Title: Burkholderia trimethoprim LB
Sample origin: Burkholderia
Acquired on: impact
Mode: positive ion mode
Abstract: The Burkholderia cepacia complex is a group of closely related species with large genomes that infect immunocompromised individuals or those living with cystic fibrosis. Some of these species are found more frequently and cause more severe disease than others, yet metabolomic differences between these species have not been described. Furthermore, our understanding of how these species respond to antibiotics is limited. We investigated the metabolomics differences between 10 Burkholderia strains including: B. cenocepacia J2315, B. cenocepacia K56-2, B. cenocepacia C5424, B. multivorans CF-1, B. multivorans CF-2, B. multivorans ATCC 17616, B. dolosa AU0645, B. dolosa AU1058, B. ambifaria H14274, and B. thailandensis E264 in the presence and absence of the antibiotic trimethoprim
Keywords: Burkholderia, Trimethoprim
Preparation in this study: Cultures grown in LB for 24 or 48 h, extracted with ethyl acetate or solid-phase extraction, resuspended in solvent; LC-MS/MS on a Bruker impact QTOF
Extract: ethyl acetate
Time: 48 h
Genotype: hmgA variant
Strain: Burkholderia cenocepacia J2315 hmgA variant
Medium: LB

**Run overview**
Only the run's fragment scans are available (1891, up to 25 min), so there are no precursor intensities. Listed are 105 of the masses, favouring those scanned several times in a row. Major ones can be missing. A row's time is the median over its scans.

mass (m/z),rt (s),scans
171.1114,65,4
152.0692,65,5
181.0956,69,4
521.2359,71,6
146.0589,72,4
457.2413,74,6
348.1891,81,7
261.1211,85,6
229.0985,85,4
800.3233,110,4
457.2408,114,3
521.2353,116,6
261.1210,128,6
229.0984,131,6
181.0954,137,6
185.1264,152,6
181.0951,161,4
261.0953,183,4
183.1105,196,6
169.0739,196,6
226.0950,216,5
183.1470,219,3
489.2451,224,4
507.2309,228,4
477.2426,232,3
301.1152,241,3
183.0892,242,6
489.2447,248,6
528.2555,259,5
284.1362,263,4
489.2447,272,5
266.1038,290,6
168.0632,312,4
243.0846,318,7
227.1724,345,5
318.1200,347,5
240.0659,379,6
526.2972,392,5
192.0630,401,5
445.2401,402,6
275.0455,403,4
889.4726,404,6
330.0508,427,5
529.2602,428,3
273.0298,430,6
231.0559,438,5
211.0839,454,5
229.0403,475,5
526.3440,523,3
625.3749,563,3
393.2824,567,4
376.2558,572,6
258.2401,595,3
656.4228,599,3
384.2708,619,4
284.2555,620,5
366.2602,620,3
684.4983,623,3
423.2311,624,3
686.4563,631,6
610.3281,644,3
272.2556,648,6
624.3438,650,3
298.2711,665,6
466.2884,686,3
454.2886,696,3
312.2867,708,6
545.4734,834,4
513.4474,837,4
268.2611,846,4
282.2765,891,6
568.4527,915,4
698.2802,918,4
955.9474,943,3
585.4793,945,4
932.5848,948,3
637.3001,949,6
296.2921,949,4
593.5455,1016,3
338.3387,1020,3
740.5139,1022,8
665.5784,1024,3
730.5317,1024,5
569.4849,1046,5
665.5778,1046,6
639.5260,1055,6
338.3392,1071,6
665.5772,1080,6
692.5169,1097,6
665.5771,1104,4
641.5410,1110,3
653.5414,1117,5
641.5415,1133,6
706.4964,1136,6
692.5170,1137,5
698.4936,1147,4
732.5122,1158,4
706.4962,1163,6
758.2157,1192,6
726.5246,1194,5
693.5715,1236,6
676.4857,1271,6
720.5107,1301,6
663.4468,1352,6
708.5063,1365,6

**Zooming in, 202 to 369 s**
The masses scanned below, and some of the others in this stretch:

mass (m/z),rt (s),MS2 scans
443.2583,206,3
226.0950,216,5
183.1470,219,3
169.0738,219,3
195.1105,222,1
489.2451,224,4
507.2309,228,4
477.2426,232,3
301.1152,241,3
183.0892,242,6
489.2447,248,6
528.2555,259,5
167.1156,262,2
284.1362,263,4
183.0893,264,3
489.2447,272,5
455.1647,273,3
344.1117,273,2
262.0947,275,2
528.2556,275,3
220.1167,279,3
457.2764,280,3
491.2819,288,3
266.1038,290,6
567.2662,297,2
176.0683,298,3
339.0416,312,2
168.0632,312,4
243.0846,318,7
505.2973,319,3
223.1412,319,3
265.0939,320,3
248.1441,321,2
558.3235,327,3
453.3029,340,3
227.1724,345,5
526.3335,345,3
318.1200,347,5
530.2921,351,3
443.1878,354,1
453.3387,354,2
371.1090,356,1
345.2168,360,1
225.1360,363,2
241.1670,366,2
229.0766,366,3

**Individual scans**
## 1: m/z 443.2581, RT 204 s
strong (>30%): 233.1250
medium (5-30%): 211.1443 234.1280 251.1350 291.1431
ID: Ion formula C22H36N4NaO4+; adduct and structure open.
Assigned peaks:
233.1250 C11H18N2NaO2+

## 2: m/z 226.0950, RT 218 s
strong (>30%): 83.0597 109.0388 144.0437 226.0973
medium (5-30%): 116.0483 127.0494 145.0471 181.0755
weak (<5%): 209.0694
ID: Ion C13H12N3O+, likely [M+H]+ of C13H11N3O; structure open.
Possible structures for C13H11N3O [M+H]+ (probability):
0.10 1H-indol-3-yl-(1-methylimidazol-2-yl)methanone, Cn1ccnc1C(=O)c1c[nH]c2ccccc12
0.90 none of these
Assigned peaks:
226.0973 precursor
181.0755 C12H9N2+
144.0437 C9H6NO+
116.0483 C8H6N+
109.0388 C5H5N2O+
83.0597 C4H7N2+

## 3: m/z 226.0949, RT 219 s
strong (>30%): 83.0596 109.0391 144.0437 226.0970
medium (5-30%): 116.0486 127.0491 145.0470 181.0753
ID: Ion C13H12N3O+, likely [M+H]+ of C13H11N3O; structure open.
Possible structures for C13H11N3O [M+H]+ (probability):
0.10 1H-indol-3-yl-(1-methylimidazol-2-yl)methanone, Cn1ccnc1C(=O)c1c[nH]c2ccccc12
0.90 none of these
Assigned peaks:
226.0970 precursor
181.0753 C12H9N2+
144.0437 C9H6NO+
116.0486 C8H6N+
109.0391 C5H5N2O+
83.0596 C4H7N2+

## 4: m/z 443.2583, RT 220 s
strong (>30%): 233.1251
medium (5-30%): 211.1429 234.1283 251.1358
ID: Ion formula C22H36N4NaO4+; adduct and structure open.
Assigned peaks:
251.1358 C11H20N2NaO3+
233.1251 C11H18N2NaO2+
211.1429 C11H19N2O2+

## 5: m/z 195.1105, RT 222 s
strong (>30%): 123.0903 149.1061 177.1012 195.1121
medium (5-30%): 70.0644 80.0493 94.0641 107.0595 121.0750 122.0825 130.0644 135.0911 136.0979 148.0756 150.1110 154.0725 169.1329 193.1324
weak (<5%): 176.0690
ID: Ion C10H15N2O2+, likely [M+H]+ of C10H14N2O2; structure open. A better scan would help confirm this.
Possible structures for C10H14N2O2 [M+H]+ (probability):
0.09 4-(5,6-dimethylpyrazin-2-yl)butanoic acid, Cc1ncc(CCCC(=O)O)nc1C
0.06 Cc1cnc(C)c(CCCC(=O)O)n1 (in silico)
0.03 Cc1cnc(CCCC(=O)O)c(C)n1 (in silico)
0.82 none of these
Assigned peaks:
195.1121 precursor
177.1012 C10H13N2O+
149.1061 C9H13N2+
148.0756 C9H10NO+
135.0911 C8H11N2+
130.0644 C9H8N+
121.0750 C7H9N2+
107.0595 C6H7N2+
94.0641 C6H8N+
80.0493 C5H6N+
70.0644 C4H8N+

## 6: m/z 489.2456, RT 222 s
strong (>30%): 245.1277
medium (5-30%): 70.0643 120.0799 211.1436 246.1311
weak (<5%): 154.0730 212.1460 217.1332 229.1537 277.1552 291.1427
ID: Ion formula C28H33N4O4+; adduct and structure open.
Assigned peaks:
245.1277 C14H17N2O2+
217.1332 C13H17N2O+
211.1436 C11H19N2O2+
120.0799 C8H10N+
70.0643 C4H8N+

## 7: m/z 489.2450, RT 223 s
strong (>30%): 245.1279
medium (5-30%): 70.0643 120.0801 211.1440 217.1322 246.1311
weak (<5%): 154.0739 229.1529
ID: Ion formula C28H33N4O4+; adduct and structure open.
Assigned peaks:
245.1279 C14H17N2O2+
217.1322 C13H17N2O+
211.1440 C11H19N2O2+
120.0801 C8H10N+
70.0643 C4H8N+

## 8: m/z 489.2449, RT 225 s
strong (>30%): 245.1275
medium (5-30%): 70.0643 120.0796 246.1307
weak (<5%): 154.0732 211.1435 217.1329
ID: Ion formula C28H33N4O4+; adduct and structure open.
Assigned peaks:
245.1275 C14H17N2O2+
217.1329 C13H17N2O+
120.0796 C8H10N+
70.0643 C4H8N+

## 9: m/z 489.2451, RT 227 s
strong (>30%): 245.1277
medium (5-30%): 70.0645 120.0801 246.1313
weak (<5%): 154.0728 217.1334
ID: Ion formula C28H33N4O4+; adduct and structure open.
Assigned peaks:
245.1277 C14H17N2O2+
217.1334 C13H17N2O+
120.0801 C8H10N+
70.0645 C4H8N+

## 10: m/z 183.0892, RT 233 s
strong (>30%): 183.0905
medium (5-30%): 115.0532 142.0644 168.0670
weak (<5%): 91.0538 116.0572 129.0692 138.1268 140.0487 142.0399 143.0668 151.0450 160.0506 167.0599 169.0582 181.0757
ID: Best structure, with high confidence: Harman, Cc1nccc2c1[nH]c1ccccc12 (C12H10N2, [M+H]+).
Possible structures for C12H10N2 [M+H]+ (probability):
0.91 Harman, Cc1nccc2c1[nH]c1ccccc12
0.09 none of these
Assigned peaks:
183.0905 precursor
168.0670 C11H8N2+•
167.0599 C11H7N2+
142.0644 C10H8N+
129.0692 C10H9+
115.0532 C9H7+

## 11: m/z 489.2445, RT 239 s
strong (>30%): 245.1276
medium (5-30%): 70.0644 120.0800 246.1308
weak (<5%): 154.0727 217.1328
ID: Ion formula C28H33N4O4+; adduct and structure open.
Assigned peaks:
245.1276 C14H17N2O2+
217.1328 C13H17N2O+
120.0800 C8H10N+
70.0644 C4H8N+

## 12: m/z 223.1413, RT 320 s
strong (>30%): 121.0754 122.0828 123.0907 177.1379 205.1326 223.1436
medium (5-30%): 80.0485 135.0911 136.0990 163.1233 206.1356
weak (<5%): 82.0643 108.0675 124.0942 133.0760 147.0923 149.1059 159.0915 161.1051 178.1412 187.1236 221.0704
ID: Ion formula probably C12H19N2O2+.
Assigned peaks:
223.1436 precursor
205.1326 C12H17N2O+
177.1379 C11H17N2+
163.1233 C10H15N2+
136.0990 C8H12N2+•
135.0911 C8H11N2+
123.0907 C7H11N2+
122.0828 C7H10N2+•
121.0754 C7H9N2+
80.0485 C5H6N+

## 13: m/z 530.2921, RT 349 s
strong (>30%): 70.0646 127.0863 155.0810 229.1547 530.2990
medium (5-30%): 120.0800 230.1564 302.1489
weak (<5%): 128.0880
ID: Ion C27H40N5O6+, likely [M+H]+ of C27H39N5O6; structure open.
Possible structures for C27H39N5O6 [M+H]+ (probability):
0.49 CCC(C)C(NC(=O)C1CCCN1C(=O)C(Cc1ccccc1)NC(=O)C1CCCN1C(=O)CN)C(=O)O
0.21 CC(C)CC(NC(=O)C1CCCN1C(=O)C(Cc1ccccc1)NC(=O)C1CCCN1C(=O)CN)C(=O)O
0.30 none of these
Assigned peaks:
530.2990 precursor
302.1489 C16H20N3O3+
229.1547 C11H21N2O3+
155.0810 C7H11N2O2+
127.0863 C6H11N2O+
120.0800 C8H10N+
70.0646 C4H8N+

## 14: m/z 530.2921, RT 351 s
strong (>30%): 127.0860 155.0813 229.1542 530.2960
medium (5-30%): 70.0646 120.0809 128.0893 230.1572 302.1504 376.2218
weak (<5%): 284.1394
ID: Ion C27H40N5O6+, likely [M+H]+ of C27H39N5O6; structure open.
Possible structures for C27H39N5O6 [M+H]+ (probability):
0.49 CCC(C)C(NC(=O)C1CCCN1C(=O)C(Cc1ccccc1)NC(=O)C1CCCN1C(=O)CN)C(=O)O
0.21 CC(C)CC(NC(=O)C1CCCN1C(=O)C(Cc1ccccc1)NC(=O)C1CCCN1C(=O)CN)C(=O)O
0.30 none of these
Assigned peaks:
530.2960 precursor
376.2218 C20H30N3O4+
284.1394 C16H18N3O2+
229.1542 C11H21N2O3+
155.0813 C7H11N2O2+
127.0860 C6H11N2O+
120.0809 C8H10N+
70.0646 C4H8N+

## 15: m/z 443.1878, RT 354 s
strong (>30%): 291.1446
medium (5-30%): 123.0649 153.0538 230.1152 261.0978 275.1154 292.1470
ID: Low-mass fragments fit 153.0538 C8H9O3+, 123.0649 C4H11O4+. No confident formula. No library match.

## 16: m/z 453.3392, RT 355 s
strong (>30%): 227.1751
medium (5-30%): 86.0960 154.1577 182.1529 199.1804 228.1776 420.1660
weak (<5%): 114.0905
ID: Ion formula C24H45N4O4+; adduct and structure open.
Assigned peaks:
227.1751 C12H23N2O2+
199.1804 C11H23N2O+
182.1529 C11H20NO+
154.1577 C10H20N+
86.0960 C5H12N+

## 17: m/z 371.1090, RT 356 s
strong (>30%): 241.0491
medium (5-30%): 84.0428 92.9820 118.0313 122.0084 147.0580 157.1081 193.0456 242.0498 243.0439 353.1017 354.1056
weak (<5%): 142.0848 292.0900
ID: Neutral losses: H2O to 353.1017. Low-mass fragments fit 157.1081 C6H13N4O+. No confident formula. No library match.

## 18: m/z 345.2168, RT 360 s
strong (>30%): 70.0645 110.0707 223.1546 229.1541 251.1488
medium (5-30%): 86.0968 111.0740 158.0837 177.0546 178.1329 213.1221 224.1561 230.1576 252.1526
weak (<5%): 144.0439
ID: Low-mass fragments fit 110.0707 C5H8N3+, 86.0968 C5H12N+, 70.0645 C4H8N+. No confident formula. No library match.

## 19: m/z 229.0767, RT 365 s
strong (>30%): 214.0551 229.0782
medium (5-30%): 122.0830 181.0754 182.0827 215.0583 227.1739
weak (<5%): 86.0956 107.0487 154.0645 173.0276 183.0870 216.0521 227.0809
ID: Ion C13H13N2S+, likely [M+H]+ of C13H12N2S; structure open.
Possible structures for C13H12N2S [M+H]+ (probability):
0.38 1-methyl-4-methylthio-beta-carboline, CSc1cnc(C)c2[nH]c3ccccc3c12
0.03 CSc1ccc2c(c1)[nH]c1c(C)nccc12 (in silico)
0.03 CSc1cc2c([nH]c3ccccc32)c(C)n1 (in silico)
0.56 none of these
Assigned peaks:
229.0782 precursor
214.0551 C12H10N2S+•
182.0827 C12H10N2+•
181.0754 C12H9N2+

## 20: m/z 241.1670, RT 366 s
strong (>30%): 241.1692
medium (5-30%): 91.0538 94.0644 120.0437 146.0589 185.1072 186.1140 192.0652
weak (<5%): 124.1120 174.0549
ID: Ion formula C16H21N2+; adduct and structure open. A better scan would help confirm this.

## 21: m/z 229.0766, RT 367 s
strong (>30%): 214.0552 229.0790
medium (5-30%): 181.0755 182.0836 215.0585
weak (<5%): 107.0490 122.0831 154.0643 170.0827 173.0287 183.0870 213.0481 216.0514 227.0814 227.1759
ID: Ion C13H13N2S+, likely [M+H]+ of C13H12N2S; structure open.
Possible structures for C13H12N2S [M+H]+ (probability):
0.38 1-methyl-4-methylthio-beta-carboline, CSc1cnc(C)c2[nH]c3ccccc3c12
0.03 CSc1ccc2c(c1)[nH]c1c(C)nccc12 (in silico)
0.03 CSc1cc2c([nH]c3ccccc32)c(C)n1 (in silico)
0.56 none of these
Assigned peaks:
229.0790 precursor
214.0552 C12H10N2S+•
182.0836 C12H10N2+•
181.0755 C12H9N2+
154.0643 C11H8N+

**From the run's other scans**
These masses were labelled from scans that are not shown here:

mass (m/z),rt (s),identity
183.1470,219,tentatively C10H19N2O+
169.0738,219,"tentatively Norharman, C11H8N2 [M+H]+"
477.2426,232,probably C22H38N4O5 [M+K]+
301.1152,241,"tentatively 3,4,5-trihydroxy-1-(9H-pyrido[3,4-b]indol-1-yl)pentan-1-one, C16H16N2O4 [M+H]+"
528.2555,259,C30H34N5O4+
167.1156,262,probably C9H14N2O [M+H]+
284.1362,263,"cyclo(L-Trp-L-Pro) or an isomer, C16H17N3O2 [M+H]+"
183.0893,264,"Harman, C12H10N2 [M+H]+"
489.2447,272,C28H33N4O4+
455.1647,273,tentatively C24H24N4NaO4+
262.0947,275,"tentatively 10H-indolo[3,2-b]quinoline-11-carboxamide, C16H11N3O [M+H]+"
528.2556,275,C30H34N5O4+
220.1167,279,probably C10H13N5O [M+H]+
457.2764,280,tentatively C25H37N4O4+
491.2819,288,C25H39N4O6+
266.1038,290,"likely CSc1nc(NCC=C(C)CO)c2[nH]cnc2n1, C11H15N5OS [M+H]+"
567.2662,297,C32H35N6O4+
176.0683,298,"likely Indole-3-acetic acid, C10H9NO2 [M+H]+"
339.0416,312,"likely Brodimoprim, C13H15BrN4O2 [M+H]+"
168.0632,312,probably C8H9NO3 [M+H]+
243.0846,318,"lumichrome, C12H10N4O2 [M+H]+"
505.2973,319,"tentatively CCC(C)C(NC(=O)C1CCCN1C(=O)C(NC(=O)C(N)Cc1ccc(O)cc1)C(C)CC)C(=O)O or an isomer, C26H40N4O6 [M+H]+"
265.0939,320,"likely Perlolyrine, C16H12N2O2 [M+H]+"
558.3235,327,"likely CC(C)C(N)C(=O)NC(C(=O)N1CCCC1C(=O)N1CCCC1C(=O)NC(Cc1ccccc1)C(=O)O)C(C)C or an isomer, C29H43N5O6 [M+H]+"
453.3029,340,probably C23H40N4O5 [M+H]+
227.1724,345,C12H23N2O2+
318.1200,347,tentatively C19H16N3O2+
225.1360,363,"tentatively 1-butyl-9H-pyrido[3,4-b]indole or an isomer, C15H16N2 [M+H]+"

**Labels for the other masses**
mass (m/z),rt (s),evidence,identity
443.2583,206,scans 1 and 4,C22H36N4NaO4+
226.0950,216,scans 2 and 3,probably C13H11N3O [M+H]+
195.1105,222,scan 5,probably C10H14N2O2 [M+H]+
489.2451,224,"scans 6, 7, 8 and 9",C28H33N4O4+
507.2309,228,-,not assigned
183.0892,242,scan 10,"Harman, C12H10N2 [M+H]+"
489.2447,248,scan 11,C28H33N4O4+
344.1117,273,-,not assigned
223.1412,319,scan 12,tentatively C12H19N2O2+
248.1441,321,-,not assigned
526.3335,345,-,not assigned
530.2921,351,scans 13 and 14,probably C27H39N5O6 [M+H]+
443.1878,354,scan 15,not assigned
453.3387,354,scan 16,C24H45N4O4+
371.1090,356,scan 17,not assigned
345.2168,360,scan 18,not assigned
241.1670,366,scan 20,probably C16H21N2+
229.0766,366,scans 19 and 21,probably C13H12N2S [M+H]+